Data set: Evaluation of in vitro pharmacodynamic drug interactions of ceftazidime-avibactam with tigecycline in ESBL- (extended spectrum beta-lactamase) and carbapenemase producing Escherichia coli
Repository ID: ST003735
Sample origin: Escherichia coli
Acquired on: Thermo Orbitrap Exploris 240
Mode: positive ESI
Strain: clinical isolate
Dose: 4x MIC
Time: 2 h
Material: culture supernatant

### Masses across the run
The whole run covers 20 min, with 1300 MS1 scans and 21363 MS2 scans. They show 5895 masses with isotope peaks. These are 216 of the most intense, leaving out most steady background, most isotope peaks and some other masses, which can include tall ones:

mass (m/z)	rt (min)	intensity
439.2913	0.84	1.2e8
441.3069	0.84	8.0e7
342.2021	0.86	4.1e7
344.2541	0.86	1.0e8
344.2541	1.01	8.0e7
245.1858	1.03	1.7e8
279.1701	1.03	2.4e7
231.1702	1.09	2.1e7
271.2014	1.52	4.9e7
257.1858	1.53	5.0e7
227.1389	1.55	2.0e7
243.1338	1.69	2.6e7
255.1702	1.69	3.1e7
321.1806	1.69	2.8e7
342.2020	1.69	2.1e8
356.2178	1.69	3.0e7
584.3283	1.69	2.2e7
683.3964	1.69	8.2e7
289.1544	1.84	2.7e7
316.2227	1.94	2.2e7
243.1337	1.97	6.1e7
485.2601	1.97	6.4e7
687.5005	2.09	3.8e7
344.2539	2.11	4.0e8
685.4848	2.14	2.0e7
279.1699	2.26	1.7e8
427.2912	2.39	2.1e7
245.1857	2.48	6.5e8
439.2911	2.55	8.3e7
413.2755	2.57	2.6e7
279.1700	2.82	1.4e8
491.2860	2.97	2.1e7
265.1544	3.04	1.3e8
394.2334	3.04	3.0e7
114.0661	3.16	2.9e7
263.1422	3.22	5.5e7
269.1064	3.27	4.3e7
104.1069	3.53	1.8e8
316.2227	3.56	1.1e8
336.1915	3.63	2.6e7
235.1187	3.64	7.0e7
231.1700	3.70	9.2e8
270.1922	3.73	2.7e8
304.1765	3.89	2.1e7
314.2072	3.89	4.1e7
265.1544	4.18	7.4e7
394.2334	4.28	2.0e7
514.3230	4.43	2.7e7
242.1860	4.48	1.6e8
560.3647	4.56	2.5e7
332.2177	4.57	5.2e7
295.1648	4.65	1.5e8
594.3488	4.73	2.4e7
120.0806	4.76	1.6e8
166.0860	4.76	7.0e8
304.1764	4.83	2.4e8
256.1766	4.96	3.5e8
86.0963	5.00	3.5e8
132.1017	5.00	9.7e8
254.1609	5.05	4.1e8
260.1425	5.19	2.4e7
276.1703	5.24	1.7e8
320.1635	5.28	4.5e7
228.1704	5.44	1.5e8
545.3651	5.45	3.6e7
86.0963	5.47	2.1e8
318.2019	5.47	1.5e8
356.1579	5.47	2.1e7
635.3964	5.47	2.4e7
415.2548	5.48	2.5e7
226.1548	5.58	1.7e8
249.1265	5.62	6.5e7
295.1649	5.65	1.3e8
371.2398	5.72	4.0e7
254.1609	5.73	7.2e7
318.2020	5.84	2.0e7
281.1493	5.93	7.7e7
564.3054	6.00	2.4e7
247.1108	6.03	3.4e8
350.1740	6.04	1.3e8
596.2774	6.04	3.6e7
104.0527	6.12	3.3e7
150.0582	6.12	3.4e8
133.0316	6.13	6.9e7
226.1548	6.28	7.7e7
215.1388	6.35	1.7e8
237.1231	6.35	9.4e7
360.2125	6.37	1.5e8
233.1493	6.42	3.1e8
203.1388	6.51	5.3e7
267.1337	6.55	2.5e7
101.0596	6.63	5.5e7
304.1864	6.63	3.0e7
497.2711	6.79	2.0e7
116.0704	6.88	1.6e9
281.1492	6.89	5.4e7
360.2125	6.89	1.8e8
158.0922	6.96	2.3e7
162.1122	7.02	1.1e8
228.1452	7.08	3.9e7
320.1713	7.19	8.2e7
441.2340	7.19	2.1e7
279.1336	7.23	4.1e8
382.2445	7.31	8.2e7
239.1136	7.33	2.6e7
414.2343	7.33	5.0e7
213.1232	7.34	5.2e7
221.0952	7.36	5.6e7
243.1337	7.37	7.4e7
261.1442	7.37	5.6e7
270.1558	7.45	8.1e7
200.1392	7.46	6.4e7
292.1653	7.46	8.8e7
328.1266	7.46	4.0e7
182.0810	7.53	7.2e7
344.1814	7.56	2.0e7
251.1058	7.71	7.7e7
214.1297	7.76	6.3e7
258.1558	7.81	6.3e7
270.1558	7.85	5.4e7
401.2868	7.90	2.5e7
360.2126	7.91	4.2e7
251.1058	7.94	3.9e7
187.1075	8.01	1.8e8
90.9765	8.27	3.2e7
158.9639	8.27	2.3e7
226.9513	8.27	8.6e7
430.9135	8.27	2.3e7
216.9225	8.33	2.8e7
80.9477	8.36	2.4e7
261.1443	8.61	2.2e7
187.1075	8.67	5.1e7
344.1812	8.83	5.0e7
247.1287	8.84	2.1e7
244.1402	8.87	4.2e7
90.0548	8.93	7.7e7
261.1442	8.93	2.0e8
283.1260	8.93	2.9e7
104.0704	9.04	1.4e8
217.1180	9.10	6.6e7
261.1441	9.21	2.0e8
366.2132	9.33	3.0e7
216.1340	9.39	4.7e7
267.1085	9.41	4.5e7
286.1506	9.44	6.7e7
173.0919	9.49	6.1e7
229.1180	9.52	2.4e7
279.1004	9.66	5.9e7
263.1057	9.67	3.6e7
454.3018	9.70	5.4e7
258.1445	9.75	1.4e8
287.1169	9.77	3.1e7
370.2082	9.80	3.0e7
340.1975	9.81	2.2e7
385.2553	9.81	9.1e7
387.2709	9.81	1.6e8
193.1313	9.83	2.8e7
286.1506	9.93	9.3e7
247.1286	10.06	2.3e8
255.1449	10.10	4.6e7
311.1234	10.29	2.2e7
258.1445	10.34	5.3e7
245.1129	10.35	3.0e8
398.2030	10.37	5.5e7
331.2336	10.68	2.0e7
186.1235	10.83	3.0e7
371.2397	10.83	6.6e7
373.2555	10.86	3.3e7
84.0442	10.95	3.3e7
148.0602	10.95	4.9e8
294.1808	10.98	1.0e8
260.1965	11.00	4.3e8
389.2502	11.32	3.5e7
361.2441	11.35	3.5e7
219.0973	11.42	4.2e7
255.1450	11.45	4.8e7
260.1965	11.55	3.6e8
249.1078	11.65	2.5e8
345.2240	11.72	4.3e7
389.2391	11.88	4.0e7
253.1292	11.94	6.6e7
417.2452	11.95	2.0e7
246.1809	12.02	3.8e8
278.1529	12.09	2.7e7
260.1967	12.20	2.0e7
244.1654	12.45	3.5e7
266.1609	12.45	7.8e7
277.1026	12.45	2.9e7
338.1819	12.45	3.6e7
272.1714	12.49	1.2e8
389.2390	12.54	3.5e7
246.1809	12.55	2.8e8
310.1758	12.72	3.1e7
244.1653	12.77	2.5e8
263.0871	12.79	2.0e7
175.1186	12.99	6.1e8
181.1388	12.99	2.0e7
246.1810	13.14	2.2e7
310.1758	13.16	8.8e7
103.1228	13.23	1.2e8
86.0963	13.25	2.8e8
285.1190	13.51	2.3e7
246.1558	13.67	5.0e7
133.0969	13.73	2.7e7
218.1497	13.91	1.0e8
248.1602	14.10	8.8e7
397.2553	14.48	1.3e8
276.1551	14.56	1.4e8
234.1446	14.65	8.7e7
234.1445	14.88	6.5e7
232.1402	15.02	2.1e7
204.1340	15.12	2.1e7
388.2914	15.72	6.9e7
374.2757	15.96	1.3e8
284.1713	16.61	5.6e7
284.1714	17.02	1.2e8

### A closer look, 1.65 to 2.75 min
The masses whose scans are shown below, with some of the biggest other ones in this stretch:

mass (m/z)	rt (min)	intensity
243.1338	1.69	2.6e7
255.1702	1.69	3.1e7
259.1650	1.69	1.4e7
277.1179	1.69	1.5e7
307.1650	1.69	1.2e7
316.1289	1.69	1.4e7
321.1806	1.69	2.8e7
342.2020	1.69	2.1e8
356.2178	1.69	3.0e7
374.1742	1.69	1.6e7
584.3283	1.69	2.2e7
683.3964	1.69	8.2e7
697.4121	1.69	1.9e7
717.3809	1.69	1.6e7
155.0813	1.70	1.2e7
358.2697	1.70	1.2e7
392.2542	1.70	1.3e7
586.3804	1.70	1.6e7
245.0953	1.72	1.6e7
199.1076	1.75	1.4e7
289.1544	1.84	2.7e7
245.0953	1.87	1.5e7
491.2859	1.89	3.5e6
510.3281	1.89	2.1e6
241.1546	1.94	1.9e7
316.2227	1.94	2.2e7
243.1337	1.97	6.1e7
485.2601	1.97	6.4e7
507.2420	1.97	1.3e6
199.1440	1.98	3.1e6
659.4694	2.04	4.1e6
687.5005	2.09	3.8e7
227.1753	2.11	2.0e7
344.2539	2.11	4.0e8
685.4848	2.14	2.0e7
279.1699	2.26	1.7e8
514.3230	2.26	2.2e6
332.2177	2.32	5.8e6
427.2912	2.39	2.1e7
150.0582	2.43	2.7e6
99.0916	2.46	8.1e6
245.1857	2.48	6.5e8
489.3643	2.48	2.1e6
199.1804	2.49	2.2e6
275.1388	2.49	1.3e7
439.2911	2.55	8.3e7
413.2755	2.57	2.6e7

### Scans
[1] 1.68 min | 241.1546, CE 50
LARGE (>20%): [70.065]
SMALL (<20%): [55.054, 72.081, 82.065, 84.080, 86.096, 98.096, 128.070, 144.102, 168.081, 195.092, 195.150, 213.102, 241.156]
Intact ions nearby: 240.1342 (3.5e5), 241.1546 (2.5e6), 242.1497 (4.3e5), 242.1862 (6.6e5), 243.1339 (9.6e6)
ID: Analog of Pro-ile (CCC(C)C(NC(=O)C1CCCN1)C(=O)O); mass difference +12.0000, +C. Formula C12H20N2O3, [M+H]+. The link is tentative.
Peak formulas, by exact mass:
  m/z 55.054 C4H7+
  m/z 70.065 C4H8N+
  m/z 72.081 C4H10N+
  m/z 82.065 C5H8N+
  m/z 84.080 C5H10N+
  m/z 86.096 C5H12N+
  m/z 98.096 C6H12N+
  m/z 128.070 C6H10NO2+
  m/z 144.102 C7H14NO2+ (C5H7NO lost)
  m/z 195.150 C11H19N2O+ (CH2O2 lost)
  m/z 241.156 C12H21N2O3+ precursor

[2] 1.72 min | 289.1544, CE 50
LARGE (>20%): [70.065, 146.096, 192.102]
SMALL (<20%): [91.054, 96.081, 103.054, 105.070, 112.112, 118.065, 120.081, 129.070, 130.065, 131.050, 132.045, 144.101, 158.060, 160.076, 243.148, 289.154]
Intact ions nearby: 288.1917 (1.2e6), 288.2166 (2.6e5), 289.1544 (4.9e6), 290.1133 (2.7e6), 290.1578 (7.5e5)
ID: Likely formula C16H20N2O3 ([M+H]+, ion C16H21N2O3+). Class: Carboxylic acids and derivatives.
Peak formulas, by exact mass:
  m/z 70.065 C4H8N+
  m/z 105.070 C8H9+
  m/z 120.081 C8H10N+
  m/z 130.065 C9H8N+
  m/z 146.096 C10H12N+
  m/z 158.060 C10H8NO+
  m/z 192.102 C11H14NO2+ (C5H7NO lost)
  m/z 243.148 C15H19N2O+ (CH2O2 lost)
  m/z 289.154 C16H21N2O3+ precursor

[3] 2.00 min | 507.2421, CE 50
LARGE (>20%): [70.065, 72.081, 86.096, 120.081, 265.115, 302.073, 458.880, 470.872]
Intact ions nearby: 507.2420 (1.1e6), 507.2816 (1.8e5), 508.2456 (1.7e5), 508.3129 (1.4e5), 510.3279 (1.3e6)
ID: Composition C22H36N4NaO8+; not identified further. Another ion of the same compound would help confirm this.
Peak formulas, by exact mass:
  m/z 70.065 C4H8N+
  m/z 72.081 C4H10N+
  m/z 86.096 C5H12N+
  m/z 120.081 C8H10N+
  m/z 265.115 C11H18N2NaO4+

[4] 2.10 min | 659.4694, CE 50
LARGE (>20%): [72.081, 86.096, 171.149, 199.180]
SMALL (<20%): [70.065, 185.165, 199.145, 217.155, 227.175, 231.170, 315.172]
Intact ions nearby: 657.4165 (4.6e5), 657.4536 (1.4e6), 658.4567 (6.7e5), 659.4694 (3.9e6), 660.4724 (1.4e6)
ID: Tentative composition C32H63N6O8+.
Structure candidates for C16H31N3O4 [2M+H]+, most likely first:
  Val-Leu-Val, CC(C)CC(NC(=O)C(N)C(C)C)C(=O)NC(C(=O)O)C(C)C 0.18
  Val-Val-Ile, CCC(C)C(NC(=O)C(NC(=O)C(N)C(C)C)C(C)C)C(=O)O 0.08
  Val-Ile-Val, CCC(C)C(NC(=O)C(N)C(C)C)C(=O)NC(C(=O)O)C(C)C 0.05
  Val-Val-Leu, CC(C)CC(NC(=O)C(NC(=O)C(N)C(C)C)C(C)C)C(=O)O 0.04
  other 0.65
Peak formulas, by exact mass:
  m/z 70.065 C4H8N+
  m/z 72.081 C4H10N+
  m/z 86.096 C5H12N+
  m/z 171.149 C9H19N2O+
  m/z 185.165 C10H21N2O+
  m/z 199.180 C11H23N2O+
  m/z 227.175 C12H23N2O2+
  m/z 231.170 C11H23N2O3+

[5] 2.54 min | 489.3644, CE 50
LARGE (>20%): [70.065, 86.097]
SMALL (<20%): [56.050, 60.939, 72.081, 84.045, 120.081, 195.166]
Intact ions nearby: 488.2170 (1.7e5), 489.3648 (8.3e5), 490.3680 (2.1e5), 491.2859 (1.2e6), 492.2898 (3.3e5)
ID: Tentative composition C24H49N4O6+. Another ion of the same compound would help confirm this.
Peak formulas, by exact mass:
  m/z 56.050 C3H6N+
  m/z 70.065 C4H8N+
  m/z 72.081 C4H10N+
  m/z 84.045 C4H6NO+
  m/z 86.097 C5H12N+
  m/z 120.081 C8H10N+

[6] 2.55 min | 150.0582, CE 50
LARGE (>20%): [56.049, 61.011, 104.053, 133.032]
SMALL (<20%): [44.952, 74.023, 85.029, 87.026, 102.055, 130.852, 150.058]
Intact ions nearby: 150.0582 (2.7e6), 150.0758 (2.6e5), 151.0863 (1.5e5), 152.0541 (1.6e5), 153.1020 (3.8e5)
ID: Neutral formula C5H11NO2S ([M+H]+); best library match Methionine, SMILES OC(=O)C(N)CCSC. Compound class: Organic acids and derivatives > Carboxylic acids and derivatives.
Peak formulas, by exact mass:
  m/z 56.049 C3H6N+ (C2H6O2S lost)
  m/z 61.011 C2H5S+ (C3H7NO2 lost)
  m/z 74.023 C2H4NO2+ (C3H8S lost)
  m/z 85.029 C4H5O2+
  m/z 87.026 C4H7S+ (CH5NO2 lost)
  m/z 102.055 C4H8NO2+ (CH4S lost)
  m/z 104.053 C4H10NS+ (CH2O2 lost)
  m/z 133.032 C5H9O2S+ (NH3 lost)
  m/z 150.058 C5H12NO2S+ precursor

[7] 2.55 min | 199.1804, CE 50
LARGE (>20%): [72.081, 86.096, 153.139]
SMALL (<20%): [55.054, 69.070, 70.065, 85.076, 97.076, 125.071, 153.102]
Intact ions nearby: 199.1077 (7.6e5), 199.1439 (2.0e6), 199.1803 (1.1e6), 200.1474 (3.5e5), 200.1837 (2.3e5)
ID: Composition C11H23N2O+; not identified further.
Peak formulas, by exact mass:
  m/z 69.070 C5H9+
  m/z 70.065 C4H8N+
  m/z 72.081 C4H10N+
  m/z 85.076 C4H9N2+
  m/z 86.096 C5H12N+
  m/z 153.139 C9H17N2+ (C2H6O lost)

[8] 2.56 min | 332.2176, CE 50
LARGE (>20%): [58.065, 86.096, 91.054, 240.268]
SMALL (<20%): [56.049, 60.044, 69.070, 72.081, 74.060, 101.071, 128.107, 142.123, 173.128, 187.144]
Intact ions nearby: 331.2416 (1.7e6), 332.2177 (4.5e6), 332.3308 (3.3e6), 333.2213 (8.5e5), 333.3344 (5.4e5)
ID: Likely formula C15H29N3O5 ([M+H]+, ion C15H30N3O5+).
Structure candidates for C15H29N3O5 [M+H]+, most likely first:
  Ile-Thr-Val, CCC(C)C(N)C(=O)NC(C(=O)NC(C(=O)O)C(C)C)C(C)O 0.50
  Leu-Thr-Val, CC(C)CC(N)C(=O)NC(C(=O)NC(C(=O)O)C(C)C)C(C)O 0.08
  other 0.42
Peak formulas, by exact mass:
  m/z 58.065 C3H8N+
  m/z 60.044 C2H6NO+
  m/z 69.070 C5H9+
  m/z 72.081 C4H10N+
  m/z 74.060 C3H8NO+
  m/z 86.096 C5H12N+
  m/z 91.054 C7H7+
  m/z 173.128 C8H17N2O2+
  m/z 187.144 C9H19N2O2+

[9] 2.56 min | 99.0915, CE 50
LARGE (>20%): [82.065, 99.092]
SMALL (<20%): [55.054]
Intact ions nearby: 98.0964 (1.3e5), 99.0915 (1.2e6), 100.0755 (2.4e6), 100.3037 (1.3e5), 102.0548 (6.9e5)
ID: Composition C5H11N2+; not identified further. Class: Organonitrogen compounds.
Structure candidates for C5H10N2 [M+H]+, most likely first:
  5-aminopentanenitrile, N#CCCCCN 0.44
  other 0.56
Peak formulas, by exact mass:
  m/z 55.054 C4H7+ (CH4N2 lost)
  m/z 82.065 C5H8N+ (NH3 lost)
  m/z 99.092 C5H11N2+ precursor

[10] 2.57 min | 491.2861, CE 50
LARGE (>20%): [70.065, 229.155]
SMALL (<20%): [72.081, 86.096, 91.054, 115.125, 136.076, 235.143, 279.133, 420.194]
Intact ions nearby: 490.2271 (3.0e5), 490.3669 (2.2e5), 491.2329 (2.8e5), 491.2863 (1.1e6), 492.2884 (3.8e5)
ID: Likely formula C25H38N4O6 ([M+H]+, ion C25H39N4O6+).
Structure candidates for C25H38N4O6 [M+H]+, most likely first:
  CC(C)CC(NC(=O)C(N)C(C)C)C(=O)N1CCCC1C(=O)NC(Cc1ccc(O)cc1)C(=O)O (in silico) 0.07
  CCC(C)C(NC(=O)C(N)C(C)C)C(=O)N1CCCC1C(=O)NC(Cc1ccc(O)cc1)C(=O)O (in silico) 0.05
  other 0.88
Peak formulas, by exact mass:
  m/z 70.065 C4H8N+
  m/z 72.081 C4H10N+
  m/z 86.096 C5H12N+
  m/z 136.076 C8H10NO+
  m/z 229.155 C11H21N2O3+

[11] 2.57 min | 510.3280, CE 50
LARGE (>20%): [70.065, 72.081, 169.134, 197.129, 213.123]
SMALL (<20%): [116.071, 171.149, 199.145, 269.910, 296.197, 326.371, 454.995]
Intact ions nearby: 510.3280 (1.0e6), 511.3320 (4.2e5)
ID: Likely formula C25H43N5O6 ([M+H]+, ion C25H44N5O6+).
Structure candidates for C25H43N5O6 [M+H]+, most likely first:
  CC(C)C(N)C(=O)NC(C(=O)NC(C(=O)N1CCCC1C(=O)N1CCCC1C(=O)O)C(C)C)C(C)C 0.53
  other 0.47
Peak formulas, by exact mass:
  m/z 70.065 C4H8N+
  m/z 72.081 C4H10N+
  m/z 116.071 C5H10NO2+
  m/z 169.134 C9H17N2O+
  m/z 171.149 C9H19N2O+
  m/z 197.129 C10H17N2O2+
  m/z 213.123 C10H17N2O3+
  m/z 296.197 C15H26N3O3+

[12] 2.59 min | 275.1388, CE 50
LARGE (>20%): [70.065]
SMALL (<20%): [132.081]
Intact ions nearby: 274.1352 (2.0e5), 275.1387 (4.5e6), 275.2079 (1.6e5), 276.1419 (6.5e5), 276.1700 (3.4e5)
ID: Likely formula C15H18N2O3 ([M+H]+, ion C15H19N2O3+).
Peak formulas, by exact mass:
  m/z 70.065 C4H8N+
  m/z 132.081 C9H10N+

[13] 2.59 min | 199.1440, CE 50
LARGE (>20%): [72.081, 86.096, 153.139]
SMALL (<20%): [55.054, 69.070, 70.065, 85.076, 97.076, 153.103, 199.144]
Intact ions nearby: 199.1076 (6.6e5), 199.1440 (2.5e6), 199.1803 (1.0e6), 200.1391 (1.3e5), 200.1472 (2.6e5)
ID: Composition C10H19N2O2+; not identified further.
Peak formulas, by exact mass:
  m/z 55.054 C4H7+
  m/z 69.070 C5H9+
  m/z 70.065 C4H8N+
  m/z 72.081 C4H10N+
  m/z 85.076 C4H9N2+
  m/z 86.096 C5H12N+
  m/z 153.139 C9H17N2+ (CH2O2 lost)
  m/z 199.144 C10H19N2O2+ precursor

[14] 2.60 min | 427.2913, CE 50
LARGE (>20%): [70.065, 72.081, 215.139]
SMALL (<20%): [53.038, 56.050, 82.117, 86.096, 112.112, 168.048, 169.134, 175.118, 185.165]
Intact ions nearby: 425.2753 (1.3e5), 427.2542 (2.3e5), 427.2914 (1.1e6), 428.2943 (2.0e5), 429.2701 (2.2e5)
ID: Likely formula C21H38N4O5 ([M+H]+, ion C21H39N4O5+).
Structure candidates for C21H38N4O5 [M+H]+, most likely first:
  CC(C)CC(NC(=O)C(N)C(C)C)C(=O)N1CCCC1C(=O)NC(C(=O)O)C(C)C 0.15
  CCC(C)C(NC(=O)C(N)C(C)C)C(=O)N1CCCC1C(=O)NC(C(=O)O)C(C)C (in silico) 0.07
  other 0.78
Peak formulas, by exact mass:
  m/z 70.065 C4H8N+
  m/z 72.081 C4H10N+
  m/z 86.096 C5H12N+
  m/z 112.112 C7H14N+
  m/z 169.134 C9H17N2O+
  m/z 185.165 C10H21N2O+
  m/z 215.139 C10H19N2O3+

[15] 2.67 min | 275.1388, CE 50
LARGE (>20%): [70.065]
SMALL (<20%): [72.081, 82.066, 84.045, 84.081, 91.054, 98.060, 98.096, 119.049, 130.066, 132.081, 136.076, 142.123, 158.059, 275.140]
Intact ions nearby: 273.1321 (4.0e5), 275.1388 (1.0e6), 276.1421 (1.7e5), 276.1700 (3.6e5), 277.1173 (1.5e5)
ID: Likely formula C15H18N2O3 ([M+H]+, ion C15H19N2O3+).
Structure candidates for C15H18N2O3 [M+H]+, most likely first:
  O=C1NC(Cc2ccc(O)cc2)C(=O)N2CCCCC12 0.41
  O=C1CC2CCCN2C(=O)C(Cc2ccc(O)cc2)N1 (in silico) 0.03
  CN1C(=O)C2CCCN2C(=O)C1Cc1ccc(O)cc1 (in silico) 0.03
  other 0.53
Peak formulas, by exact mass:
  m/z 70.065 C4H8N+
  m/z 84.045 C4H6NO+
  m/z 84.081 C5H10N+
  m/z 98.096 C6H12N+
  m/z 132.081 C9H10N+
  m/z 136.076 C8H10NO+
  m/z 275.140 C15H19N2O3+ precursor

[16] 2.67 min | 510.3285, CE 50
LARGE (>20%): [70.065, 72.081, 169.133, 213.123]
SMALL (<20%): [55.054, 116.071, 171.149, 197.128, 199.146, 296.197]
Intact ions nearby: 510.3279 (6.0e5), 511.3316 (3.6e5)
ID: Likely formula C25H43N5O6 ([M+H]+, ion C25H44N5O6+). Class: Polypeptides.
Structure candidates for C25H43N5O6 [M+H]+, most likely first:
  CC(C)C(N)C(=O)NC(C(=O)NC(C(=O)N1CCCC1C(=O)N1CCCC1C(=O)O)C(C)C)C(C)C 0.53
  other 0.47
Peak formulas, by exact mass:
  m/z 70.065 C4H8N+
  m/z 72.081 C4H10N+
  m/z 116.071 C5H10NO2+
  m/z 169.133 C9H17N2O+
  m/z 171.149 C9H19N2O+
  m/z 197.128 C10H17N2O2+
  m/z 213.123 C10H17N2O3+
  m/z 296.197 C15H26N3O3+

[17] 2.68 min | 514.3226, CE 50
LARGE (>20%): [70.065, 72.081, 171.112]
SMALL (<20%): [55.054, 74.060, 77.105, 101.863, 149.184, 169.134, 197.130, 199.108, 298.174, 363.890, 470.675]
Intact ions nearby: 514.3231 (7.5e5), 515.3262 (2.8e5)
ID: Likely formula C24H43N5O7 ([M+H]+, ion C24H44N5O7+). Class: Polypeptides.
Structure candidates for C24H43N5O7 [M+H]+, most likely first:
  CC(C)C(NC(=O)C(NC(=O)C(NC(=O)C1CCCN1C(=O)C(N)C(C)O)C(C)C)C(C)C)C(=O)O (in silico) 0.22
  other 0.78
Peak formulas, by exact mass:
  m/z 55.054 C4H7+
  m/z 70.065 C4H8N+
  m/z 72.081 C4H10N+
  m/z 74.060 C3H8NO+
  m/z 171.112 C8H15N2O2+
  m/z 199.108 C9H15N2O3+

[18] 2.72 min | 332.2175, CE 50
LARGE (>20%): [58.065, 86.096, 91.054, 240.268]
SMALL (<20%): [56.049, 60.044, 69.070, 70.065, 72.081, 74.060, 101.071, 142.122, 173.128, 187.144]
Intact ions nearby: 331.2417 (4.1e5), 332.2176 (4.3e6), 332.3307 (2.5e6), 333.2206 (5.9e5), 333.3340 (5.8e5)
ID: Likely formula C15H29N3O5 ([M+H]+, ion C15H30N3O5+).
Structure candidates for C15H29N3O5 [M+H]+, most likely first:
  Ile-Thr-Val, CCC(C)C(N)C(=O)NC(C(=O)NC(C(=O)O)C(C)C)C(C)O 0.50
  Leu-Thr-Val, CC(C)CC(N)C(=O)NC(C(=O)NC(C(=O)O)C(C)C)C(C)O 0.08
  other 0.42
Peak formulas, by exact mass:
  m/z 58.065 C3H8N+
  m/z 60.044 C2H6NO+
  m/z 69.070 C5H9+
  m/z 72.081 C4H10N+
  m/z 74.060 C3H8NO+
  m/z 86.096 C5H12N+
  m/z 91.054 C7H7+
  m/z 101.071 C4H9N2O+
  m/z 142.122 C8H16NO+
  m/z 173.128 C8H17N2O2+
  m/z 187.144 C9H19N2O2+

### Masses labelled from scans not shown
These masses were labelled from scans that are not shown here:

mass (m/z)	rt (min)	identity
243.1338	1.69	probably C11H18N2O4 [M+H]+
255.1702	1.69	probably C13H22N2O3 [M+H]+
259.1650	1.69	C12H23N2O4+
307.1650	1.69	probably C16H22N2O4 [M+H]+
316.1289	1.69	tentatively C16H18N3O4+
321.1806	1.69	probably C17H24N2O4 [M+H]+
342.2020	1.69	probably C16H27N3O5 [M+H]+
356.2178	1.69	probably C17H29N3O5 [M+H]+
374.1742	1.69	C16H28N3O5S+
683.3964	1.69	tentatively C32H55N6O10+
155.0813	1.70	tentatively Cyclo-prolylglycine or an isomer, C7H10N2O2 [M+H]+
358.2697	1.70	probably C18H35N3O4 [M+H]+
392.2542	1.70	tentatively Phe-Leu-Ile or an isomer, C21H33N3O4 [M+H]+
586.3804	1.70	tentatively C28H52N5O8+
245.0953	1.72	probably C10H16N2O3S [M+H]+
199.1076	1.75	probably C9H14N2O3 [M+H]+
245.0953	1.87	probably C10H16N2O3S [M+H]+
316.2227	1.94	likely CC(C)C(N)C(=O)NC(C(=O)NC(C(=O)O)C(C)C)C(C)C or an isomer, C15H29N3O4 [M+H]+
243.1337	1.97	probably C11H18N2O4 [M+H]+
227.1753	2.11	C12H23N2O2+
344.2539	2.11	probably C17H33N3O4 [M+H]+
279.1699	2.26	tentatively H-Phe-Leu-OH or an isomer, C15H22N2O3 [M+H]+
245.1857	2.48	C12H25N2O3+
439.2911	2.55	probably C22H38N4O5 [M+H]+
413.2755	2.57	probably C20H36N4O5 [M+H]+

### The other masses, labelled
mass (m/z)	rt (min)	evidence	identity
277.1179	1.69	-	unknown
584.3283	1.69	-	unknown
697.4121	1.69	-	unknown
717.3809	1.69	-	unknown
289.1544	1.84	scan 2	probably C16H20N2O3 [M+H]+
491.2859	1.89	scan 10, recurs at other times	probably C25H38N4O6 [M+H]+ (perhaps background, or a peak's tail)
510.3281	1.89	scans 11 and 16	probably C25H43N5O6 [M+H]+
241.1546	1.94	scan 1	probably C12H20N2O3 [M+H]+
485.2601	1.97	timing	probably [2M+H]+ of the molecule that gives 243.1337 (C11H18N2O4)
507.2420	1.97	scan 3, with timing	probably [2M+Na]+ of the molecule that gives 243.1337 (C11H18N2O4)
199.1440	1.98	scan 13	C10H19N2O2+
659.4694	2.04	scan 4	tentatively C32H63N6O8+
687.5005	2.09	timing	probably [2M+H]+ of the molecule that gives 344.2539 (C17H33N3O4)
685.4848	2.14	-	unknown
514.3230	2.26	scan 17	probably C24H43N5O7 [M+H]+
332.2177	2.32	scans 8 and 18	probably C15H29N3O5 [M+H]+
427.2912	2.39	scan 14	probably C21H38N4O5 [M+H]+
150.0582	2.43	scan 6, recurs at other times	putatively Methionine, C5H11NO2S [M+H]+ (perhaps background, or a peak's tail)
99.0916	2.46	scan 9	C5H11N2+
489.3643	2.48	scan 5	tentatively C24H49N4O6+
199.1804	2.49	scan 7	C11H23N2O+
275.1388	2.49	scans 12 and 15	probably C15H18N2O3 [M+H]+

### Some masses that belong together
- At 1.97 min, 3 masses probably come from one molecule, C11H18N2O4: 243.1337 [M+H]+, 485.2601 [2M+H]+ and 507.2420 [2M+Na]+.
- At 2.11 min, 2 masses probably come from one molecule, C17H33N3O4: 344.2539 [M+H]+ and 687.5005 [2M+H]+.